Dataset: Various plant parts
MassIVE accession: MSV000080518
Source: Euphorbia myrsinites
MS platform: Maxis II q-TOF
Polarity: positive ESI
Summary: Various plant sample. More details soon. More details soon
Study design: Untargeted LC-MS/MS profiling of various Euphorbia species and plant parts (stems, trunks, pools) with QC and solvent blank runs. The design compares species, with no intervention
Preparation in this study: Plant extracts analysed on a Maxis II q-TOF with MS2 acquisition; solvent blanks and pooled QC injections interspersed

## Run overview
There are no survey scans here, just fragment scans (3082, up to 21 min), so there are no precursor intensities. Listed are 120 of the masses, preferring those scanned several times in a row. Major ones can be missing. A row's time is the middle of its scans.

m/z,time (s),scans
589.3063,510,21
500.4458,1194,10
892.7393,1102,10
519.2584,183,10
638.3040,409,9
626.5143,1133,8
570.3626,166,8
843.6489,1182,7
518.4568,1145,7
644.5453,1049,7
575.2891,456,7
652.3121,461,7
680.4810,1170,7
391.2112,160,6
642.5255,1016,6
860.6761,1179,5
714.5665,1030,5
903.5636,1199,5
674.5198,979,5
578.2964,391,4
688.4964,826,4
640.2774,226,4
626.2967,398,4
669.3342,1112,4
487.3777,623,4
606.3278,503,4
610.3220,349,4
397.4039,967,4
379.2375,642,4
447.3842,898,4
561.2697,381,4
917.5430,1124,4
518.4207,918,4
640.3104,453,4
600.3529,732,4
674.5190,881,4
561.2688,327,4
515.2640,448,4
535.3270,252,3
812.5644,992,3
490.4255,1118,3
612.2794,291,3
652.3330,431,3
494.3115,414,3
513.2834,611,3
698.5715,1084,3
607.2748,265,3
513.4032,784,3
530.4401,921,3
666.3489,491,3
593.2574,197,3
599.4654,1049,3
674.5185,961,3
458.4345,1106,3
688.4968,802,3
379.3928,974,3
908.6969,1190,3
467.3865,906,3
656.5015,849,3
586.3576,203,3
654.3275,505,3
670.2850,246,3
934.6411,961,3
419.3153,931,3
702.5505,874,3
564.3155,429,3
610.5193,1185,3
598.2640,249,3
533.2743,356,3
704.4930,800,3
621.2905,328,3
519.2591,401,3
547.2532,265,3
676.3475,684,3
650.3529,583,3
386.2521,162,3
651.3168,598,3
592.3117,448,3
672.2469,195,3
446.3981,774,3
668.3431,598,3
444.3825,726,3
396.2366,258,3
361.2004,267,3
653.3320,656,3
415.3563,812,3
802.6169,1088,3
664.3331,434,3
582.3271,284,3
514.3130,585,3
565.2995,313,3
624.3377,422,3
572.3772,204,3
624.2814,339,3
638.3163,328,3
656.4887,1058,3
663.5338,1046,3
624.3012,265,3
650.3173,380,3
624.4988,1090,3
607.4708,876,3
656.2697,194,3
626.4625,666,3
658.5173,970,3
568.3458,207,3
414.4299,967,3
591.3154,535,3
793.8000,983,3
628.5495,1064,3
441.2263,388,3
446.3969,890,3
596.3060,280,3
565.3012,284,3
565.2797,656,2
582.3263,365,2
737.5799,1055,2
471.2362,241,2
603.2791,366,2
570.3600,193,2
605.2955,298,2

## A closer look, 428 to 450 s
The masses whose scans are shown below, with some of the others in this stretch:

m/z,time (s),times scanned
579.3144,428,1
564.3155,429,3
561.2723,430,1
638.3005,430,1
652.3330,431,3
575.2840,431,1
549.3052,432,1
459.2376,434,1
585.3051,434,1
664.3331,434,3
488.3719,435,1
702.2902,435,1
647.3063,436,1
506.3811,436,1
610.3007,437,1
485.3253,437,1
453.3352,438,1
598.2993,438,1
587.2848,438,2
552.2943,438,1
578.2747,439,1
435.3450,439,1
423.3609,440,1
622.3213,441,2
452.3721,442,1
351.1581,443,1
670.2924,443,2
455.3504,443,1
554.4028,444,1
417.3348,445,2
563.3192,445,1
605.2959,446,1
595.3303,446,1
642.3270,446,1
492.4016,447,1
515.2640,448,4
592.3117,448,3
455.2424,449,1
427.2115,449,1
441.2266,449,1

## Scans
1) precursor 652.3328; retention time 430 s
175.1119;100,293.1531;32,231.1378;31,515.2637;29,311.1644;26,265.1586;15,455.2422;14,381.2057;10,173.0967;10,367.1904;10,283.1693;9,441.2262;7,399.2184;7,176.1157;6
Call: The ion is C33H50NO12+.
Assigned peaks:
  175.1119 = C12H15O+
  231.1378 = C15H19O2+
  265.1586 = C19H21O+
  283.1693 = C19H23O2+
  293.1531 = C20H21O2+
  311.1644 = C20H23O3+
  367.1904 = C23H27O4+
  381.2057 = C24H29O4+
  399.2184 = C17H35O10+
  441.2262 = C26H33O6+
  455.2422 = C27H35O6+

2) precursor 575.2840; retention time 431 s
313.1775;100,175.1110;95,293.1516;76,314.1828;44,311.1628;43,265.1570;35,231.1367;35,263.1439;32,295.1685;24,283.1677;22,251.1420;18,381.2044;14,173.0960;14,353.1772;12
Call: Ion formula probably C31H43O10+.
Assigned peaks:
  173.0960 = C12H13O+
  175.1110 = C12H15O+
  231.1367 = C15H19O2+
  251.1420 = C18H19O+
  265.1570 = C19H21O+
  283.1677 = C19H23O2+
  293.1516 = C20H21O2+
  295.1685 = C20H23O2+
  311.1628 = C20H23O3+
  313.1775 = C20H25O3+
  353.1772 = C15H29O9+
  381.2044 = C24H29O4+

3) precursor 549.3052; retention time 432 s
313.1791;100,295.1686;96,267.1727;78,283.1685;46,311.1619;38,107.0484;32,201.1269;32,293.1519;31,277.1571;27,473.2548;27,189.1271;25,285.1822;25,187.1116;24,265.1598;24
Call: Ion formula probably C30H45O9+.
Assigned peaks:
  107.0484 = C7H7O+
  187.1116 = C13H15O+
  189.1271 = C13H17O+
  201.1269 = C14H17O+
  267.1727 = C19H23O+
  277.1571 = C20H21O+
  283.1685 = C19H23O2+
  285.1822 = C19H25O2+
  293.1519 = C20H21O2+
  295.1686 = C20H23O2+
  311.1619 = C20H23O3+
  313.1791 = C20H25O3+

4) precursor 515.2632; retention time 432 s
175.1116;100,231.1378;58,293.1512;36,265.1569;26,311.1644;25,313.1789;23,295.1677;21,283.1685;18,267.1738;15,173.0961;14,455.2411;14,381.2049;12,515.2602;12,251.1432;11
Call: Ion formula probably C29H39O8+. A better scan would help confirm this.
Assigned peaks:
  173.0961 = C12H13O+
  175.1116 = C12H15O+
  231.1378 = C15H19O2+
  251.1432 = C18H19O+
  265.1569 = C19H21O+
  267.1738 = C19H23O+
  283.1685 = C19H23O2+
  293.1512 = C20H21O2+
  295.1677 = C20H23O2+
  311.1644 = C20H23O3+
  313.1789 = C20H25O3+
  381.2049 = C24H29O4+
  455.2411 = C27H35O6+
  515.2602 = C29H39O8+ precursor

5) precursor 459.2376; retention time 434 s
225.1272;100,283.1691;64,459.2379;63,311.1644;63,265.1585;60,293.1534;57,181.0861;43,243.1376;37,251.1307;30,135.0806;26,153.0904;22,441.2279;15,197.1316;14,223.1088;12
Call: Ion formula probably C26H35O7+.
Assigned peaks:
  135.0806 = C9H11O+
  153.0904 = C9H13O2+
  181.0861 = C10H13O3+
  197.1316 = C15H17+
  225.1272 = C16H17O+
  243.1376 = C16H19O2+
  265.1585 = C19H21O+
  283.1691 = C19H23O2+
  293.1534 = C20H21O2+
  311.1644 = C20H23O3+
  459.2379 = C26H35O7+ precursor

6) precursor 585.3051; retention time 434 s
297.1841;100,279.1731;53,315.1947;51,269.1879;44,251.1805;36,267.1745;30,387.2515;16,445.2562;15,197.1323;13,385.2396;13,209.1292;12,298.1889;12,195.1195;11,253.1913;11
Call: Ion formula probably C33H45O9+. Class: Prenol lipids.
Assigned peaks:
  197.1323 = C15H17+
  267.1745 = C19H23O+
  269.1879 = C19H25O+
  279.1731 = C20H23O+
  297.1841 = C20H25O2+
  315.1947 = C20H27O3+
  385.2396 = C17H37O9+
  387.2515 = C24H35O4+
  445.2562 = C26H37O6+

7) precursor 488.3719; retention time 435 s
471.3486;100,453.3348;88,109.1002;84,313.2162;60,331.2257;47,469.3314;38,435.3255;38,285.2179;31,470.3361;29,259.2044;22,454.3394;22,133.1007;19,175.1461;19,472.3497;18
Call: Ion C30H50NO4+, likely [M+NH4]+ of C30H46O4; structure open.
Assigned peaks:
  109.1002 = C8H13+
  259.2044 = C18H27O+
  313.2162 = C21H29O2+
  331.2257 = C21H31O3+
  435.3255 = C30H43O2+
  453.3348 = C30H45O3+
  470.3361 = C30H46O4+•

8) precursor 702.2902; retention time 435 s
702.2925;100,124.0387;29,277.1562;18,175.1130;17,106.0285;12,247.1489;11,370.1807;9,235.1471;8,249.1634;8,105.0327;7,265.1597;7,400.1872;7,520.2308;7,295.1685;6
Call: C39H43NO11, [M+H]+, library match (level 2). SMILES C=C(C)C1C=CC(OC(=O)c2ccccc2)C23COC(C)(C(OC(=O)c4cccnc4)C4(OC(C)=O)CC(C)C(OC(C)=O)C4C2OC(C)=O)C13.
Assigned peaks:
  105.0327 = C7H5O+ benzoyl
  106.0285 = C6H4NO+ (piece *C(=O)c1cccnc1)
  124.0387 = C6H6NO2+ (piece *OC(=O)c1cccnc1)
  235.1471 = C18H19+
  249.1634 = C19H21+
  277.1562 = C20H21O+
  295.1685 = C20H23O2+
  400.1872 = C26H26NO3+
  520.2308 = C30H34NO7+
  702.2925 = C39H44NO11+ precursor

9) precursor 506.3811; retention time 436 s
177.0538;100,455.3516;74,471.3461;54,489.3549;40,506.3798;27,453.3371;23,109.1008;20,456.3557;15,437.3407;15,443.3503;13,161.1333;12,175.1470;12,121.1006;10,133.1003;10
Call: Ion formula probably C30H52NO5+.
Assigned peaks:
  109.1008 = C8H13+
  175.1470 = C13H19+
  177.0538 = C10H9O3+
  443.3503 = C29H47O3+
  471.3461 = C30H47O4+
  489.3549 = C30H49O5+
  506.3798 = C30H52NO5+ precursor

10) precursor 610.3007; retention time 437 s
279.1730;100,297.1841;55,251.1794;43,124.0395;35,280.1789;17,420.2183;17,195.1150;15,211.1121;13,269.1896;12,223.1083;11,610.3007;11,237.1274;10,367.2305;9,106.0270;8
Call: Ion formula probably C34H44NO9+. Class: Prenol lipids.
Assigned peaks:
  124.0395 = C6H6NO2+
  195.1150 = C15H15+
  237.1274 = C17H17O+
  251.1794 = C19H23+
  269.1896 = C19H25O+
  279.1730 = C20H23O+
  297.1841 = C20H25O2+
  367.2305 = C17H35O8+
  420.2183 = C19H34NO9+
  610.3007 = C34H44NO9+ precursor

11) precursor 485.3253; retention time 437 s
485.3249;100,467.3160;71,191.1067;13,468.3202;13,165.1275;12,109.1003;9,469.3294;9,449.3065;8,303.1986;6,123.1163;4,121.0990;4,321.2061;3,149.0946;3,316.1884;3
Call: Ion formula probably C30H45O5+.
Assigned peaks:
  109.1003 = C8H13+
  123.1163 = C9H15+
  149.0946 = C10H13O+
  165.1275 = C11H17O+
  191.1067 = C12H15O2+
  321.2061 = C19H29O4+
  467.3160 = C30H43O4+
  485.3249 = C30H45O5+ precursor

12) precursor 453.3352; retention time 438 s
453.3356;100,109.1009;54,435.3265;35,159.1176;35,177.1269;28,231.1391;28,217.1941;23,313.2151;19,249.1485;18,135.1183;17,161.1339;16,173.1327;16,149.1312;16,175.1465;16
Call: The ion is C30H45O3+.
Assigned peaks:
  109.1009 = C8H13+
  173.1327 = C13H17+
  175.1465 = C13H19+
  177.1269 = C12H17O+
  217.1941 = C16H25+
  249.1485 = C15H21O3+
  313.2151 = C21H29O2+
  453.3356 = C30H45O3+ precursor
Structure candidates for C30H44O3 [M+H]+, most likely first:
  Melliferone, CC1(C)CCC23CCC4(C)C5(C)CCC6C(C)(C)C(=O)CCC6(C)C5C=CC4(OC2=O)C3C1 (0.10)
  CC1CCC23CCC4(C)C5(C)CCC6C(C)(C)C(=O)CCC6(C)C5C=CC4(OC2=O)C3C1C (0.10)
  none of these (0.80)

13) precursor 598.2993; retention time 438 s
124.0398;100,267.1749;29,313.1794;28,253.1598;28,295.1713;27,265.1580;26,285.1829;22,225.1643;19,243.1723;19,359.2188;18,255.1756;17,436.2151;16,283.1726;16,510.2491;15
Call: Ion formula probably C33H44NO9+. A better scan would help confirm this.

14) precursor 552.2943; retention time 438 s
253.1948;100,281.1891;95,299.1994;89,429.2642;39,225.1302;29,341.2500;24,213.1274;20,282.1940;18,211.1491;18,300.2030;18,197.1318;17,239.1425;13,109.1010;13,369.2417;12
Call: Ion formula probably C32H42NO7+.
Assigned peaks:
  109.1010 = C8H13+
  197.1318 = C15H17+
  213.1274 = C15H17O+
  239.1425 = C17H19O+
  253.1948 = C19H25+
  281.1891 = C20H25O+
  299.1994 = C20H27O2+
  369.2417 = C24H33O3+
  429.2642 = C29H35NO2+•

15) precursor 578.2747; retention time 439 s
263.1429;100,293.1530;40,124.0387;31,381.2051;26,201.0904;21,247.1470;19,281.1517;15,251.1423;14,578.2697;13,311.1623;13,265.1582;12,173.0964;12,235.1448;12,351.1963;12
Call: No confident match or formula.

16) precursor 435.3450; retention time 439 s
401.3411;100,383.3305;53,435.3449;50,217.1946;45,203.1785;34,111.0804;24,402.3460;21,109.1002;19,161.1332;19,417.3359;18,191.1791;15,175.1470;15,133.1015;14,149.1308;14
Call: The ion is C27H47O4+.
Assigned peaks:
  109.1002 = C8H13+
  111.0804 = C7H11O+
  175.1470 = C13H19+
  191.1791 = C14H23+
  203.1785 = C15H23+
  217.1946 = C16H25+
  417.3359 = C27H45O3+
  435.3449 = C27H47O4+ precursor

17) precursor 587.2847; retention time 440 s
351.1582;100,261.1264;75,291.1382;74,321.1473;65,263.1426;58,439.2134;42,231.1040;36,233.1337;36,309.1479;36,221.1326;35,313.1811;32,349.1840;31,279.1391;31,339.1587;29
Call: Ion formula probably C32H43O10+. A better scan would help confirm this.
Assigned peaks:
  221.1326 = C17H17+
  261.1264 = C19H17O+
  263.1426 = C19H19O+
  291.1382 = C20H19O2+
  309.1479 = C20H21O3+
  321.1473 = C21H21O3+
  339.1587 = C21H23O4+
  349.1840 = C16H29O8+
  351.1582 = C22H23O4+

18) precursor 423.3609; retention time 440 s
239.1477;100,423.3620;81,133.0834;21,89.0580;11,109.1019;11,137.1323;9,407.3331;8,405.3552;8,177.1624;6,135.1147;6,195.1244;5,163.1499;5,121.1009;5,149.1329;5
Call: The ion is C30H47O+. A better scan would help confirm this. Some main peaks are unassigned, so the spectrum may be mixed.

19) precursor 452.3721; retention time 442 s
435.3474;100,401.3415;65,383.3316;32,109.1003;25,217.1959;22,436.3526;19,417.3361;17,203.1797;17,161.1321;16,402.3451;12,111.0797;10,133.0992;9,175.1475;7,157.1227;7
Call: Ion C27H50NO4+, likely [M+NH4]+ of C27H46O4; structure open.
Assigned peaks:
  109.1003 = C8H13+
  111.0797 = C7H11O+
  175.1475 = C13H19+
  203.1797 = C15H23+
  417.3361 = C27H45O3+
  435.3474 = C27H47O4+

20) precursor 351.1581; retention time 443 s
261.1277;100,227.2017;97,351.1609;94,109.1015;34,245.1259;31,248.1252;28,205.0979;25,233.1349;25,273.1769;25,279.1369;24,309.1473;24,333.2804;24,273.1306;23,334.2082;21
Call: Mass differences fit C2H2O to 309.1473. By mass alone: 109.1015 C8H13+.

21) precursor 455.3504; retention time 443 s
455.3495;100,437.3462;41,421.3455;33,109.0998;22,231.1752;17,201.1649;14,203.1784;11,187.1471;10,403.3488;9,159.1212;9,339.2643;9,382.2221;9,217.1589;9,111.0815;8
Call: The ion is C30H47O3+.

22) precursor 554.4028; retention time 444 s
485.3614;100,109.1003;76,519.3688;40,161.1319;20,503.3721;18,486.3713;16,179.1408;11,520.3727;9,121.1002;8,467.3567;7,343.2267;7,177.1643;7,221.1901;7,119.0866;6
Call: By mass alone: 109.1003 C8H13+.

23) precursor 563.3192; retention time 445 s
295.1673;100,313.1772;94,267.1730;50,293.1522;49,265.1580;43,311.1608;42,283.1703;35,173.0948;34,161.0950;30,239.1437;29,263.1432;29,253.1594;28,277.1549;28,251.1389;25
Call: No annotation.

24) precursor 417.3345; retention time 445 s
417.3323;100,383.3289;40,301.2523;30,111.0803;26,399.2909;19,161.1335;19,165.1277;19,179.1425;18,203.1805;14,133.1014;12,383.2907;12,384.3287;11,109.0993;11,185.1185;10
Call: Elutes with scan 19, and together they fit one molecule, C27H46O4, as [M+NH4]+ there and [M+H-H2O]+ here. So this ion is probably C27H45O3+.

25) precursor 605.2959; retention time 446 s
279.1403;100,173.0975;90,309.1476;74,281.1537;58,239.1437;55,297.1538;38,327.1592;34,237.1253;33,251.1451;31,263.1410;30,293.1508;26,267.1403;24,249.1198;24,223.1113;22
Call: Ion C32H45O11+, likely [M+H]+ of C32H44O11; structure open.
Assigned peaks:
  223.1113 = C16H15O+
  237.1253 = C17H17O+
  263.1410 = C19H19O+
  281.1537 = C19H21O2+
  293.1508 = C20H21O2+
  297.1538 = C12H25O8+
  309.1476 = C20H21O3+
  327.1592 = C20H23O4+

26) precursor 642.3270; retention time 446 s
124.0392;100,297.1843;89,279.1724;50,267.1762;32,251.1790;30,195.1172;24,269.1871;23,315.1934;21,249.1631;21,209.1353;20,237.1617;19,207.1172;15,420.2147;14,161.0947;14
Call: Ion formula probably C35H48NO10+.
Assigned peaks:
  161.0947 = C11H13O+
  237.1617 = C18H21+
  249.1631 = C19H21+
  251.1790 = C19H23+
  269.1871 = C19H25O+
  279.1724 = C20H23O+
  297.1843 = C20H25O2+
  315.1934 = C20H27O3+
  420.2147 = C26H30NO4+

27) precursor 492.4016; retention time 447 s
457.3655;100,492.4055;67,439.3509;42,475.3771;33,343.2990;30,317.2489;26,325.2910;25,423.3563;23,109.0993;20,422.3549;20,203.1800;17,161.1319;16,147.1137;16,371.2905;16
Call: The ion is C30H54NO4+. A better scan would help confirm this.

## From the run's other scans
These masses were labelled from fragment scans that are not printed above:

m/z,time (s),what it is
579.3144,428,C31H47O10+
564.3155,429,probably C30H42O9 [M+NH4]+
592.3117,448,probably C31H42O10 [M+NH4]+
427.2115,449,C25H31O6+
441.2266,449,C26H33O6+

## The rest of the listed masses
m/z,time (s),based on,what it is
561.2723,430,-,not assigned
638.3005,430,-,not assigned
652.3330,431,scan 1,C33H50NO12+
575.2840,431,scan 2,tentatively C31H43O10+
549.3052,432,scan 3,tentatively C30H45O9+
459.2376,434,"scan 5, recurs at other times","tentatively C26H35O7+ (perhaps background, or a peak's tail)"
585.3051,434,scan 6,tentatively C33H45O9+
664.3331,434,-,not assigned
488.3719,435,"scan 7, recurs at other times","probably C30H46O4 [M+NH4]+ (perhaps background, or a peak's tail)"
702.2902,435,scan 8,"putatively C=C(C)C1C=CC(OC(=O)c2ccccc2)C23COC(C)(C(OC(=O)c4cccnc4)C4(OC(C)=O)CC(C)C(OC(C)=O)C4C2OC(C)=O)C13, C39H43NO11 [M+H]+"
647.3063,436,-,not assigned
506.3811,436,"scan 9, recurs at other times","tentatively C30H52NO5+ (perhaps background, or a peak's tail)"
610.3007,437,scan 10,tentatively C34H44NO9+
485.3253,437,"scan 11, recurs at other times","tentatively C30H45O5+ (perhaps background, or a peak's tail)"
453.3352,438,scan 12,C30H45O3+
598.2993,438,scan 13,tentatively C33H44NO9+
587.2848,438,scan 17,tentatively C32H43O10+
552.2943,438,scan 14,tentatively C32H42NO7+
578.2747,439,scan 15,not assigned
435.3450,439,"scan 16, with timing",probably [M+H]+ of the molecule that gives 452.3721 (C27H46O4)
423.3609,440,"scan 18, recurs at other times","probably C30H47O+ (the spectrum may be mixed) (perhaps background, or a peak's tail)"
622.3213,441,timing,probably [M+NH4]+ of the molecule that gives 605.2959 (C32H44O11)
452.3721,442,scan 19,probably C27H46O4 [M+NH4]+
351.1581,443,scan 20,not assigned
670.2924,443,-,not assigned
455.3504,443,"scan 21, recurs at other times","probably C30H47O3+ (perhaps background, or a peak's tail)"
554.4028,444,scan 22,not assigned
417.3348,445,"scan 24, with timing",probably [M+H-H2O]+ of the molecule that gives 452.3721 (C27H46O4)
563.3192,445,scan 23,not assigned
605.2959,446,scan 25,probably C32H44O11 [M+H]+
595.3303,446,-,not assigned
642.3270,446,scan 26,tentatively C35H48NO10+
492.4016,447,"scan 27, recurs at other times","probably C30H54NO4+ (perhaps background, or a peak's tail)"
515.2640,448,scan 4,tentatively C29H39O8+
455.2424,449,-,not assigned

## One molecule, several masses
- At 442 s, 3 masses probably come from one molecule, C27H46O4: 452.3721 [M+NH4]+, 435.3450 [M+H]+ and 417.3348 [M+H-H2O]+.
- At 446 s, 2 masses probably come from one molecule, C32H44O11: 605.2959 [M+H]+ and 622.3213 [M+NH4]+.